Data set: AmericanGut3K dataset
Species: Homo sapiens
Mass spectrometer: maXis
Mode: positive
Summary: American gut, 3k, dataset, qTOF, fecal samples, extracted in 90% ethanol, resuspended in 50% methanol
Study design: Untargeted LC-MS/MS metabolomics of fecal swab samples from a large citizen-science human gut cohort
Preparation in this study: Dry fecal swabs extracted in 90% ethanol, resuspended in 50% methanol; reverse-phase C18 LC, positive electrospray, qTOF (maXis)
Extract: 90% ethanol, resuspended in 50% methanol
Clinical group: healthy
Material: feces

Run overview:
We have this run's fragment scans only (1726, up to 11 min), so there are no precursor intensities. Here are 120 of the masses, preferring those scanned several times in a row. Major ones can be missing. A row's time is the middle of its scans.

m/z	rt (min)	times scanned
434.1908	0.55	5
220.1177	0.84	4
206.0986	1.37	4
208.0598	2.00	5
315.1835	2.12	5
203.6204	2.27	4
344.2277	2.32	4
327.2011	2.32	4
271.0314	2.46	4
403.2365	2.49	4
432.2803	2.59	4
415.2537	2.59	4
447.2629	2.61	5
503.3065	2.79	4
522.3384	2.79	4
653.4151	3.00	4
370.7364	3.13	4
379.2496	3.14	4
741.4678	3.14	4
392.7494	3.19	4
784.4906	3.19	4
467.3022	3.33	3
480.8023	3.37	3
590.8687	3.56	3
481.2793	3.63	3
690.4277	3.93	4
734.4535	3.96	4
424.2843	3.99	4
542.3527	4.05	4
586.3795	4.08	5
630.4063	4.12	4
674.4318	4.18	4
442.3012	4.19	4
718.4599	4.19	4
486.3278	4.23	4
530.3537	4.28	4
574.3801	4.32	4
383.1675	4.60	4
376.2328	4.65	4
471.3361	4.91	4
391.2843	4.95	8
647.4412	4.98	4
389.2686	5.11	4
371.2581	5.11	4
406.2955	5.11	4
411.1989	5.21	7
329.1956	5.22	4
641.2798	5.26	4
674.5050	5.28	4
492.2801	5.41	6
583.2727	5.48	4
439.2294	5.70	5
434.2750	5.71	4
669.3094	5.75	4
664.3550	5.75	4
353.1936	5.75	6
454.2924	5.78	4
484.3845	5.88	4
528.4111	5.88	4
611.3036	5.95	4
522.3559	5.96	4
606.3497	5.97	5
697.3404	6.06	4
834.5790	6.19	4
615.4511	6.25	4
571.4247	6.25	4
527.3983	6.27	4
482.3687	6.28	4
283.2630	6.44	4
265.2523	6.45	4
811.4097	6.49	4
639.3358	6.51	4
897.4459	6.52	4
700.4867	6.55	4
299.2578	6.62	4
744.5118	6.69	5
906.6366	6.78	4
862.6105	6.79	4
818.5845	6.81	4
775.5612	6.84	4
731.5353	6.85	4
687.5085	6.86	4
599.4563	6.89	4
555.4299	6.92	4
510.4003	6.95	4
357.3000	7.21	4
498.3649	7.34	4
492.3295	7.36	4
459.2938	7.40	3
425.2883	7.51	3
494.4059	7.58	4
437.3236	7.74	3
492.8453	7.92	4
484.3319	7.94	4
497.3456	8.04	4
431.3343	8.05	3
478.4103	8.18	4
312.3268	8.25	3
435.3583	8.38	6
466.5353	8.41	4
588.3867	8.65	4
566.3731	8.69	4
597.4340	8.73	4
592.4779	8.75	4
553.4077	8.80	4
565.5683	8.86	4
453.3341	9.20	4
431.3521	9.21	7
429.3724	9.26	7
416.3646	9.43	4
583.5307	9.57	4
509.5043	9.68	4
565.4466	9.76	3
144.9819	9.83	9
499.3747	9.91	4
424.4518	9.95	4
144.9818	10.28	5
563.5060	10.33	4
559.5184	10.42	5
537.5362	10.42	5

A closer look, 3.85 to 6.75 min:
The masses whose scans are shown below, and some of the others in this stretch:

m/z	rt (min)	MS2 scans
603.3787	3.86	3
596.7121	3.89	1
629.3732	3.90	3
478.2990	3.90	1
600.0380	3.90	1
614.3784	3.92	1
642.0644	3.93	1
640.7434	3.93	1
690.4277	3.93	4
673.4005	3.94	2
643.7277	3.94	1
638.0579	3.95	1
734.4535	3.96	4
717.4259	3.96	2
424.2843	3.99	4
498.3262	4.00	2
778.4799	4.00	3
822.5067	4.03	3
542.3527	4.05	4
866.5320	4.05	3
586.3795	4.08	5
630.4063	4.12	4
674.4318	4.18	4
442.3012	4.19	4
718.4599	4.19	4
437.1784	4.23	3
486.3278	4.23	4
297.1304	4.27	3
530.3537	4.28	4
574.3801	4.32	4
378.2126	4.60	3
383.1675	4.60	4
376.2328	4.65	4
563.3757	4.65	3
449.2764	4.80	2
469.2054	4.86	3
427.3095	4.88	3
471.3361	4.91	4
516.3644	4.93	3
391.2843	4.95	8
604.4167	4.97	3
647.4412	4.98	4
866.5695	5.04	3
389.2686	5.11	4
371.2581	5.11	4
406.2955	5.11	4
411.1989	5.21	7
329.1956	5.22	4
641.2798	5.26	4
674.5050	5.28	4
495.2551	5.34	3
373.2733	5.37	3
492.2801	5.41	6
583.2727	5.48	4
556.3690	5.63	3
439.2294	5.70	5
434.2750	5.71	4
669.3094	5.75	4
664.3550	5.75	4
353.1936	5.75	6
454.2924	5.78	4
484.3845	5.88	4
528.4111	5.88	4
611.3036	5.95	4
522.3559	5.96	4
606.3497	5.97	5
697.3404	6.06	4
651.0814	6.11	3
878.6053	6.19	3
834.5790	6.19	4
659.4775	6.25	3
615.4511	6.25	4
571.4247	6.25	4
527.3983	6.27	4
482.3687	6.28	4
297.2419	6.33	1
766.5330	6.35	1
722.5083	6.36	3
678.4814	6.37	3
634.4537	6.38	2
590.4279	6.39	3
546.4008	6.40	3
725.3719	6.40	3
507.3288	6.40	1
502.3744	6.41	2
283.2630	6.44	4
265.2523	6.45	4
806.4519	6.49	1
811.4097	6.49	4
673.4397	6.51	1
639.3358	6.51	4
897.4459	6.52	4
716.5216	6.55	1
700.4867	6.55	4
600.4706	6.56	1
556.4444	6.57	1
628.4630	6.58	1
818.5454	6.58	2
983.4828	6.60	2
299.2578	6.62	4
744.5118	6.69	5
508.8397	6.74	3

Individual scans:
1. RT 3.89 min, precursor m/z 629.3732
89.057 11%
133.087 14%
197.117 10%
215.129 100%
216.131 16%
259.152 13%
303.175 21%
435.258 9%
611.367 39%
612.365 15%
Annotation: Tentative composition C29H57O14+. A better scan would help confirm this.

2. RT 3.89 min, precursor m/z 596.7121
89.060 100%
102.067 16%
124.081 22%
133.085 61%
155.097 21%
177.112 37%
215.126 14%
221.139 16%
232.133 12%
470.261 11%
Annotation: Small ions: 89.060 C4H9O2+. Commonly read as 89.060 (polyethylene glycol unit), though other structures fit.

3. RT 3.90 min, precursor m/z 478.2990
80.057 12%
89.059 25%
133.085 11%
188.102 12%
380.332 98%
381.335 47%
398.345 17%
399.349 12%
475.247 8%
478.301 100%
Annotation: Small ions: 89.059 C4H9O2+. Commonly read as 89.059 (polyethylene glycol unit), though other structures fit.

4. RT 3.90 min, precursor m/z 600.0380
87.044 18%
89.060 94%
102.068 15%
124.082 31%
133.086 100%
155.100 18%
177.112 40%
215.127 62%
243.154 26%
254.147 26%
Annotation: Small ions: 89.060 C4H9O2+, 87.044 C4H7O2+. Commonly read as 89.060 (polyethylene glycol unit), though other structures fit.

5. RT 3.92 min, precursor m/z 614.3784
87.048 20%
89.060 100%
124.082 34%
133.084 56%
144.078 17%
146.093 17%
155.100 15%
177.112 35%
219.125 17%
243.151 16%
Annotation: Tentative composition C28H56NO13+. A better scan would help confirm this.

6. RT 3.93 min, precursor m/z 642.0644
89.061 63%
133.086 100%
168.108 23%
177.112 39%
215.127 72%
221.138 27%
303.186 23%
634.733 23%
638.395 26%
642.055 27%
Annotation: Unassigned.

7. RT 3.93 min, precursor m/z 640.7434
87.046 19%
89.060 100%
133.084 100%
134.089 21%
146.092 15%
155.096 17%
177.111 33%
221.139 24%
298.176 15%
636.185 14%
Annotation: Small ions: 146.092 C5H12N3O2+, 89.060 C4H9O2+. Commonly read as 89.060 (polyethylene glycol unit), though other structures fit.

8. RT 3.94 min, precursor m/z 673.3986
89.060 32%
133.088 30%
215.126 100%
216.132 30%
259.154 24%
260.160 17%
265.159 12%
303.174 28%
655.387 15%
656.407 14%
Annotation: Tentative composition C31H61O15+. A better scan would help confirm this.
Annotated peaks: 89.060 = C4H9O2+; 215.126 = C11H19O4+; 259.154 = C13H23O5+; 265.159 = C19H21O+; 303.174 = C22H23O+; 655.387 = C31H59O14+

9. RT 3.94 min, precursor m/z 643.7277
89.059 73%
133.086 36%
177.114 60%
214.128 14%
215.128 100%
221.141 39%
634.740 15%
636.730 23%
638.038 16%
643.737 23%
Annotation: Small ions: 89.059 C4H9O2+. Commonly read as 89.059 (polyethylene glycol unit), though other structures fit.

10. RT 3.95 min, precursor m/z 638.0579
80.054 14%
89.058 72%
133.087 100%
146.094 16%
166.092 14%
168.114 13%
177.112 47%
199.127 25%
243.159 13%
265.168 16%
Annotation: No confident match or formula.

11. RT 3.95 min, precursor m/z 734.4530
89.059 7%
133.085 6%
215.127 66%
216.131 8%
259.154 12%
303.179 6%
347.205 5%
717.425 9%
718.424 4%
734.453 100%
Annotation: Likely formula C33H64O16 ([M+NH4]+, ion C33H68NO16+).
Annotated peaks: 89.059 = C4H9O2+; 215.127 = C11H19O4+; 259.154 = C13H23O5+; 303.179 = C15H27O6+; 347.205 = C17H31O7+; 717.425 = C33H65O16+; 718.424 = C32H64NO16+; 734.453 = C33H68NO16+ (precursor)

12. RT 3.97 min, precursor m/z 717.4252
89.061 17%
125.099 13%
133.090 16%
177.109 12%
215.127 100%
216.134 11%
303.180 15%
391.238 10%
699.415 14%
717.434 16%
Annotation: Elutes with scan 11, and the two masses fit one molecule, C33H64O16, as [M+NH4]+ there and [M+H]+ here. That would make the ion C33H65O16+.
Annotated peaks: 89.061 = C4H9O2+; 215.127 = C11H19O4+; 303.180 = C15H27O6+; 699.415 = C33H63O15+; 717.434 = C33H65O16+ (precursor)
Candidates for C33H64O16 [M+H]+, with the chance of each: O=C(O)CCCCCCCC(=O)OCCOCCOCCOCCOCCOCCOCCOCCOCCOCCOCCOCCO (in silico) 0.07; O=C(CCCCCCCC(=O)OCCOCCOCCOCCOCCOCCO)OCCOCCOCCOCCOCCOCCO (in silico) 0.03; something else 0.90

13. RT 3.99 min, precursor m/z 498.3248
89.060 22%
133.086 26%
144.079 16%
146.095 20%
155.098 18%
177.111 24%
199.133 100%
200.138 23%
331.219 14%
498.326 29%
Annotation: Tentative composition C23H48NO10+. A better scan would help confirm this.
Annotated peaks: 89.060 = C4H9O2+; 199.133 = C11H19O3+; 498.326 = C23H48NO10+ (precursor)

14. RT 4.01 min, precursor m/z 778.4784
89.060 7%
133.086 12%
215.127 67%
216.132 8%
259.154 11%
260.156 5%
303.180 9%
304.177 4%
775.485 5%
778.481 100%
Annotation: Likely formula C35H68O17 ([M+NH4]+, ion C35H72NO17+). A better scan would help confirm this.
Annotated peaks: 89.060 = C4H9O2+; 215.127 = C11H19O4+; 259.154 = C13H23O5+; 303.180 = C15H27O6+; 778.481 = C35H72NO17+ (precursor)
Candidates for C35H68O17 [M+NH4]+, with the chance of each: O=C(O)CCCCCCCC(=O)OCCOCCOCCOCCOCCOCCOCCOCCOCCOCCOCCOCCOCCO (in silico) 0.18; something else 0.82

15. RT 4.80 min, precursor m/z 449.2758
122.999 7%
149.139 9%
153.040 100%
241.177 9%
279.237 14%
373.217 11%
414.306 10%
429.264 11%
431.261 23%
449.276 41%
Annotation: Small ions: 149.139 C5H17N4O+.

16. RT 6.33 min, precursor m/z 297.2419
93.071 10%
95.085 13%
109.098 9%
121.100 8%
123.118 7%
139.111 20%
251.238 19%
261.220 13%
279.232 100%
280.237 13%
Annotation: Likely formula C18H32O3 ([M+H]+, ion C18H33O3+).
Annotated peaks: 95.085 = C7H11+; 139.111 = C9H15O+; 251.238 = C17H31O+; 261.220 = C18H29O+; 279.232 = C18H31O2+

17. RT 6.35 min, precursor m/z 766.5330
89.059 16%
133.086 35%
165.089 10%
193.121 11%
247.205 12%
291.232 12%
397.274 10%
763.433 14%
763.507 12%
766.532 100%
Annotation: [M+NH4]+ of C39H72O13; best candidate, uncertain: CCCCCCCCCc1ccc(OCCOCCOCCOCCOCCOCCOCCOCCOCCOCCOCCOCCO)cc1.
Annotated peaks: 89.059 = C4H9O2+; 193.121 = C12H17O2+; 247.205 = C17H27O+; 291.232 = C19H31O2+; 397.274 = C26H37O3+; 766.532 = C39H76NO13+ (precursor)
Candidates for C39H72O13 [M+NH4]+, with the chance of each: CCCCCCCCCc1ccc(OCCOCCOCCOCCOCCOCCOCCOCCOCCOCCOCCOCCO)cc1 0.68; something else 0.32

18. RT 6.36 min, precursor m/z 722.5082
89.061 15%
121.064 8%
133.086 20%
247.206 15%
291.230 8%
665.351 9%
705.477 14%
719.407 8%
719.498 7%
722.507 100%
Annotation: Tentative composition C37H72NO12+.

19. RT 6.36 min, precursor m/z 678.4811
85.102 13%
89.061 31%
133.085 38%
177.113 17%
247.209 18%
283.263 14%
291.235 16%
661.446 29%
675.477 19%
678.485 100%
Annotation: Not annotated.

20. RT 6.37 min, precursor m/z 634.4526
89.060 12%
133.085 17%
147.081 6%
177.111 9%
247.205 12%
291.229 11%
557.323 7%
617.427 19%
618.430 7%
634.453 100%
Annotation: [M+NH4]+ of C33H60O10; best candidate, uncertain: Nonoxynol-9, CCCCCCCCCc1ccc(OCCOCCOCCOCCOCCOCCOCCOCCOCCO)cc1.
Annotated peaks: 89.060 = C4H9O2+; 147.081 = C10H11O+; 247.205 = C17H27O+; 617.427 = C33H61O10+; 634.453 = C33H64NO10+ (precursor)
Candidates for C33H60O10 [M+NH4]+, with the chance of each: Nonoxynol-9, CCCCCCCCCc1ccc(OCCOCCOCCOCCOCCOCCOCCOCCOCCO)cc1 0.66; CCC(C)CC(C)(CC)c1ccc(OCCOCCOCCOCCOCCOCCOCCOCCOCCO)cc1 0.05; CCC(C)CCC(CC)c1ccc(OCCOCCOCCOCCOCCOCCOCCOCCOCCO)cc1 0.05; CCCCCCC(C)(C)c1ccc(OCCOCCOCCOCCOCCOCCOCCOCCOCCO)cc1 0.03; something else 0.21

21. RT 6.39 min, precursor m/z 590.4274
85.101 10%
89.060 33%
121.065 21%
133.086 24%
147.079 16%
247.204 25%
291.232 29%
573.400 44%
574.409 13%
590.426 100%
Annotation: Likely formula C31H56O9 ([M+NH4]+, ion C31H60NO9+).
Annotated peaks: 85.101 = C6H13+; 121.065 = C8H9O+; 147.079 = C10H11O+; 247.204 = C17H27O+; 291.232 = C19H31O2+; 573.400 = C31H57O9+; 590.426 = C31H60NO9+ (precursor)
Candidates for C31H56O9 [M+NH4]+, with the chance of each: CCCCCCC(C)(C)c1ccc(OCCOCCOCCOCCOCCOCCOCCOCCO)cc1 0.19; CCCCCCCCCc1ccc(OCCOCCOCCOCCOCCOCCOCCOCCO)cc1 0.18; something else 0.63

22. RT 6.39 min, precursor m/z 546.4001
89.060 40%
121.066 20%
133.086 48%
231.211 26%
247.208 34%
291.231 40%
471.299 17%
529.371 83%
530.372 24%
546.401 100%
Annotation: Likely formula C29H52O8 ([M+NH4]+, ion C29H56NO8+).
Annotated peaks: 231.211 = C17H27+; 291.231 = C19H31O2+; 529.371 = C29H53O8+; 546.401 = C29H56NO8+ (precursor)
Candidates for C29H52O8 [M+NH4]+, with the chance of each: CCCCCCC(C)(C)c1ccc(OCCOCCOCCOCCOCCOCCOCCO)cc1 0.21; CCCCCCCCCc1ccc(OCCOCCOCCOCCOCCOCCOCCO)cc1 0.12; something else 0.67

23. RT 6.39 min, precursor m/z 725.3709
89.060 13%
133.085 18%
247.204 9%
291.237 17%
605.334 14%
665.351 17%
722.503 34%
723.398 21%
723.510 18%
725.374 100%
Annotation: Tentative composition C35H58NaO14+. A better scan would help confirm this.

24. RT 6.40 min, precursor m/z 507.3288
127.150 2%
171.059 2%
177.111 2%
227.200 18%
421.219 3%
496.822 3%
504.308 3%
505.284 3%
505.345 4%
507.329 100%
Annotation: Likely formula C27H48O7 ([M+Na]+, ion C27H48NaO7+). Class: Benzene and substituted derivatives. A better scan would help confirm this.
Annotated peaks: 227.200 = C14H27O2+; 421.219 = C21H34NaO7+; 507.329 = C27H48NaO7+ (precursor)
Candidates for C27H48O7 [M+Na]+, with the chance of each: CCCCCCC(C)(C)c1ccc(OCCOCCOCCOCCOCCOCCO)cc1 0.39; CCC(C)CCC(CC)c1ccc(OCCOCCOCCOCCOCCOCCO)cc1 0.03; CCC(C)(C)CC(C)(C)c1ccc(OCCOCCOCCOCCOCCOCCO)cc1 (in silico) 0.03; something else 0.55

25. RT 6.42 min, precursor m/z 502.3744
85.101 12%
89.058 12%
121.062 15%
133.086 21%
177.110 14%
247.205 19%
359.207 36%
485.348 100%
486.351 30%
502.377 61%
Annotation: Appears at about the same time as scan 24, and together they fit one molecule, C27H48O7, as [M+Na]+ there and [M+NH4]+ here. From this scan alone: Mass differences fit NH3 to 485.348. Small ions: 85.101 C6H13+.

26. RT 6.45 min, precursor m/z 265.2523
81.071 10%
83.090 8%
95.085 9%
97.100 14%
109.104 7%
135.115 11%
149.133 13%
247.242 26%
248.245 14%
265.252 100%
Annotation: Composition C18H33O+; not identified further. A better scan would help confirm this.

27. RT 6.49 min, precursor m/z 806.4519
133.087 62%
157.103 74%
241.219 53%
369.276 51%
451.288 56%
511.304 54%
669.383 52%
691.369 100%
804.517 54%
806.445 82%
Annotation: Tentative composition C39H68NO16+. A better scan would help confirm this.

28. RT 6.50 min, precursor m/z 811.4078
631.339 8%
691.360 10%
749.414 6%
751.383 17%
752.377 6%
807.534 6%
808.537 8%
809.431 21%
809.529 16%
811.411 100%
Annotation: Tentative composition C41H63O16+. A better scan would help confirm this.

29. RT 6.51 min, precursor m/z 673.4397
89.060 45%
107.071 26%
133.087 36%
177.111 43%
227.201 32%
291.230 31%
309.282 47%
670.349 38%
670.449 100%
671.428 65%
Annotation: Small ions: 89.060 C4H9O2+. Commonly read as 89.060 (polyethylene glycol unit), though other structures fit.

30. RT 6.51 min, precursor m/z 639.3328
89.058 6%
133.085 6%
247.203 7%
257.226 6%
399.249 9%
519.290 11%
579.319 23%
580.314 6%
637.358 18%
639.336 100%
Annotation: Tentative composition C31H52NaO12+. A better scan would help confirm this.

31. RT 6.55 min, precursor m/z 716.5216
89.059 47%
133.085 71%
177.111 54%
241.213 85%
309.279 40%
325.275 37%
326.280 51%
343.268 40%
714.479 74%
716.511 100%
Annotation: Tentative composition C36H75O13+. The selected precursor is its M+1 isotope peak.

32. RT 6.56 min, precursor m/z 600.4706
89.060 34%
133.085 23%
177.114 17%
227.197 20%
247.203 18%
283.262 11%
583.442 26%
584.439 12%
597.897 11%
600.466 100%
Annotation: Tentative composition C30H66NO10+.

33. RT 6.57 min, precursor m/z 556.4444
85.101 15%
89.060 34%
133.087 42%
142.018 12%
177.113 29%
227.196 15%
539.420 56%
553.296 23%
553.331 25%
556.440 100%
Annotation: Composition C28H62NO9+; not identified further. A better scan would help confirm this.

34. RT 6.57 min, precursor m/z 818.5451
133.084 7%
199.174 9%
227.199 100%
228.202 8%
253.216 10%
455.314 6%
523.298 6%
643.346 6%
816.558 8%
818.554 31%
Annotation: Likely formula C39H76O16 ([M+NH4]+, ion C39H80NO16+). A better scan would help confirm this.
Annotated peaks: 227.199 = C14H27O2+; 253.216 = C16H29O2+; 818.554 = C39H80NO16+ (precursor)

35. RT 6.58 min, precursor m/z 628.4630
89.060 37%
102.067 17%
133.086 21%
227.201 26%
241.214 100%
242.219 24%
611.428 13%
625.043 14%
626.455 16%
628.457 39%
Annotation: Tentative composition C31H66NO11+. The call may need more than this one scan.
Annotated peaks: 89.060 = C4H9O2+; 227.201 = C14H27O2+; 241.214 = C15H29O2+; 628.457 = C31H66NO11+ (precursor)

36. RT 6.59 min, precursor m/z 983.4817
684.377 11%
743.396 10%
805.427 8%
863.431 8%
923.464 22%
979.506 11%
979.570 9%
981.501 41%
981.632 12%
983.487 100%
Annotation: Tentative composition C47H76NaO20+. A better scan would help confirm this.

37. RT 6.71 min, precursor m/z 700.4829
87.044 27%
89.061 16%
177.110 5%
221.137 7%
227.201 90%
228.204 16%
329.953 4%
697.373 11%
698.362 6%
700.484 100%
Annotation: Tentatively CCCCCCCCCCCC(=O)OCCOCCOCCOCCOCCOCCOCCOCCOCCOCCOC(C)=O or a related isomer (C34H66O13, [M+NH4]+). A better scan would help confirm this.
Annotated peaks: 87.044 = C4H7O2+; 221.137 = C10H21O5+; 227.201 = C14H27O2+; 700.484 = C34H70NO13+ (precursor)

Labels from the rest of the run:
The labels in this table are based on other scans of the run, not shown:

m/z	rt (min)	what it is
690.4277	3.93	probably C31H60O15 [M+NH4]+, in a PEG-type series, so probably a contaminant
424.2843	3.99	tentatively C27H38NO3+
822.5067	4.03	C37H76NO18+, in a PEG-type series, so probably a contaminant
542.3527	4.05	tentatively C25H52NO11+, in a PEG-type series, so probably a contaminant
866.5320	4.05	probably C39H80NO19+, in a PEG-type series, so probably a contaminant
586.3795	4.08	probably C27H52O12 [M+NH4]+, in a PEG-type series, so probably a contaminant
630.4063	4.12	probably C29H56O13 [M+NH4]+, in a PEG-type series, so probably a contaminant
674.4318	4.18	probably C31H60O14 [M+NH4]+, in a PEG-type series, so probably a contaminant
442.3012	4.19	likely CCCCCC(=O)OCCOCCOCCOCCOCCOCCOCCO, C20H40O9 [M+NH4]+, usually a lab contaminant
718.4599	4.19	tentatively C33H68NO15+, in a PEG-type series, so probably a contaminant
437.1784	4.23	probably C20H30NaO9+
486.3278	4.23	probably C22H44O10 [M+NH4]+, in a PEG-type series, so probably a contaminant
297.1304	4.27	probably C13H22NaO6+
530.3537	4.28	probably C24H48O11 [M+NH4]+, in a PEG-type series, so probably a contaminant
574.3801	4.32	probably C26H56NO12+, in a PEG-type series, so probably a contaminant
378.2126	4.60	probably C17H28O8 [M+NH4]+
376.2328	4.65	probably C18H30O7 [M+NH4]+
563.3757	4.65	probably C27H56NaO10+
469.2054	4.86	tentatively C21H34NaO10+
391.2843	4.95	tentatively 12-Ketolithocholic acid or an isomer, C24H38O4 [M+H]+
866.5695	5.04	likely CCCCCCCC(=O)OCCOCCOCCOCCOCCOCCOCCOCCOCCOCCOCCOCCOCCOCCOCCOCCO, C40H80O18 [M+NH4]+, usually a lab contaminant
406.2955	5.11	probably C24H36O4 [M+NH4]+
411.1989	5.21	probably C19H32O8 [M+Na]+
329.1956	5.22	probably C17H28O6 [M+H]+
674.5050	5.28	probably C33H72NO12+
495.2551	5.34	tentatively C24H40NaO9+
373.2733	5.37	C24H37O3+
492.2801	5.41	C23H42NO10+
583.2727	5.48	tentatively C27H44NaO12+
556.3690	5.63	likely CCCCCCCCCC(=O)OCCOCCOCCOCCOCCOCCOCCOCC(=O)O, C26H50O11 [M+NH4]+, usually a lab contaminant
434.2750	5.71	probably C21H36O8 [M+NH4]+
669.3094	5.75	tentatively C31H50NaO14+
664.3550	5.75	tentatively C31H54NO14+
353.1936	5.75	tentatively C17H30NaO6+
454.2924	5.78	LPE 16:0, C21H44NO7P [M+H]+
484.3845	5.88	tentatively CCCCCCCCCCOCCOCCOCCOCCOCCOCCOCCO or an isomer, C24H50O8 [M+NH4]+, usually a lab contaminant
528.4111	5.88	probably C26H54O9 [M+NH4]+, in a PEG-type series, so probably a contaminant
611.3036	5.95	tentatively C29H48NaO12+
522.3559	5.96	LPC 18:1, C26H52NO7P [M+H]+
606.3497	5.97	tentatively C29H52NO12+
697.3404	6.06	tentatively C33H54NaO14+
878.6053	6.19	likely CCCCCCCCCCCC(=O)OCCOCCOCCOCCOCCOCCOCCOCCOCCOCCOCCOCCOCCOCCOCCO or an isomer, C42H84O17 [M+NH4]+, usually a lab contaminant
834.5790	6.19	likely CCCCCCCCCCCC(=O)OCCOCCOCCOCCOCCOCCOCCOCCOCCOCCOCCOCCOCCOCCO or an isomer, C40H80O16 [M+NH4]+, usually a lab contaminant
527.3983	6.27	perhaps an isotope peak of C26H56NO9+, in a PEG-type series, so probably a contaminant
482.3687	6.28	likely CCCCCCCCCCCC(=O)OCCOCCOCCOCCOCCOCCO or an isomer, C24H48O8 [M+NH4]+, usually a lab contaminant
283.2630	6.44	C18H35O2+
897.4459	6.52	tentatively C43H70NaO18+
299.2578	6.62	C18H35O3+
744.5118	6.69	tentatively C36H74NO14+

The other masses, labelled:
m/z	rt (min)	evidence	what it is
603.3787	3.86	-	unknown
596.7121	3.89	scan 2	unknown
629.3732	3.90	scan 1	tentatively C29H57O14+, in a PEG-type series, so probably a contaminant
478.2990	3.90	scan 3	unknown
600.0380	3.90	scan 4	unknown
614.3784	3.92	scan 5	tentatively C28H56NO13+
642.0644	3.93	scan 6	unknown
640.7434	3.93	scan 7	unknown
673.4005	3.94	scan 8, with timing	probably [M+H]+ of the molecule that gives 690.4277 (C31H60O15), in a PEG-type series, so probably a contaminant
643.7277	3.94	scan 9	unknown
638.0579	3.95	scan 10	unknown
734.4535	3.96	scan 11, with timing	probably [M+NH4]+ of the molecule that gives 717.4259 (C33H64O16), in a PEG-type series, so probably a contaminant
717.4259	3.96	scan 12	probably C33H64O16 [M+H]+, in a PEG-type series, so probably a contaminant
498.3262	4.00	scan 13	tentatively C23H48NO10+, in a PEG-type series, so probably a contaminant
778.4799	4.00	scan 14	probably C35H68O17 [M+NH4]+, in a PEG-type series, so probably a contaminant
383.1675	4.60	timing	probably [M+Na]+ of the molecule that gives 378.2126 (C17H28O8)
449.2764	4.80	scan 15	unknown
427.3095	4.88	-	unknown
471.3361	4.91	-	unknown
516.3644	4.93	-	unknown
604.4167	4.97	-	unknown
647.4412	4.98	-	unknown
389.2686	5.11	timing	probably [M+H]+ of the molecule that gives 406.2955 (C24H36O4)
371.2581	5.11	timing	probably [M+H-H2O]+ of the molecule that gives 406.2955 (C24H36O4)
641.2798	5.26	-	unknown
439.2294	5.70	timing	probably [M+Na]+ of the molecule that gives 434.2750 (C21H36O8)
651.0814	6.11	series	probably a PEG-type polymer or detergent, in a series 44.026 Da apart in neutral mass
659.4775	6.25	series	probably a PEG-type polymer or detergent, in a series 44.026 Da apart in neutral mass
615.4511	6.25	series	probably a PEG-type polymer or detergent, in a series 44.026 Da apart in neutral mass
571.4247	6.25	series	probably a PEG-type polymer or detergent, in a series 44.026 Da apart in neutral mass
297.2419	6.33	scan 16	probably C18H32O3 [M+H]+
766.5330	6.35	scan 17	tentatively CCCCCCCCCc1ccc(OCCOCCOCCOCCOCCOCCOCCOCCOCCOCCOCCOCCO)cc1, C39H72O13 [M+NH4]+, usually a lab contaminant
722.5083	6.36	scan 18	tentatively C37H72NO12+, in a PEG-type series, so probably a contaminant
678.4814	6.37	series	probably a PEG-type polymer or detergent, in a series 44.026 Da apart in neutral mass
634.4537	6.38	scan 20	tentatively Nonoxynol-9, C33H60O10 [M+NH4]+, usually a lab contaminant
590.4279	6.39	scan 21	probably C31H56O9 [M+NH4]+, in a PEG-type series, so probably a contaminant
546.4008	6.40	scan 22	probably C29H52O8 [M+NH4]+, in a PEG-type series, so probably a contaminant
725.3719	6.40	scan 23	tentatively C35H58NaO14+
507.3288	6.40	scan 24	probably C27H48O7 [M+Na]+
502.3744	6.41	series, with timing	probably [M+NH4]+ of the molecule that gives 507.3288 (C27H48O7)
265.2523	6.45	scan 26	probably C18H33O+
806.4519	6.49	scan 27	tentatively C39H68NO16+
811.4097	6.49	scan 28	tentatively C41H63O16+
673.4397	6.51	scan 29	unknown
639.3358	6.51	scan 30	tentatively C31H52NaO12+
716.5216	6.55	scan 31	perhaps an isotope peak of C36H75O13+
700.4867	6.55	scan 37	tentatively CCCCCCCCCCCC(=O)OCCOCCOCCOCCOCCOCCOCCOCCOCCOCCOC(C)=O or an isomer, C34H66O13 [M+NH4]+, usually a lab contaminant
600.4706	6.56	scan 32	tentatively C30H66NO10+
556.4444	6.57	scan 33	probably C28H62NO9+
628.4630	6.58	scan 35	tentatively C31H66NO11+
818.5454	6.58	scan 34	probably C39H76O16 [M+NH4]+
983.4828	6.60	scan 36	tentatively C47H76NaO20+
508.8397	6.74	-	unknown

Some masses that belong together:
- At 3.93 min, 2 masses probably come from one molecule, C31H60O15, in a PEG-type series, so probably a contaminant: 690.4277 [M+NH4]+ and 673.4005 [M+H]+.
- At 3.96 min, 2 masses probably come from one molecule, C33H64O16, in a PEG-type series, so probably a contaminant: 717.4259 [M+H]+ and 734.4535 [M+NH4]+.
- At 4.60 min, 2 masses probably come from one molecule, C17H28O8: 378.2126 [M+NH4]+ and 383.1675 [M+Na]+.
- At 5.11 min, 3 masses probably come from one molecule, C24H36O4: 406.2955 [M+NH4]+, 389.2686 [M+H]+ and 371.2581 [M+H-H2O]+.
- At 5.71 min, 2 masses probably come from one molecule, C21H36O8: 434.2750 [M+NH4]+ and 439.2294 [M+Na]+.
- At 6.40 min, 2 masses probably come from one molecule, C27H48O7: 507.3288 [M+Na]+ and 502.3744 [M+NH4]+.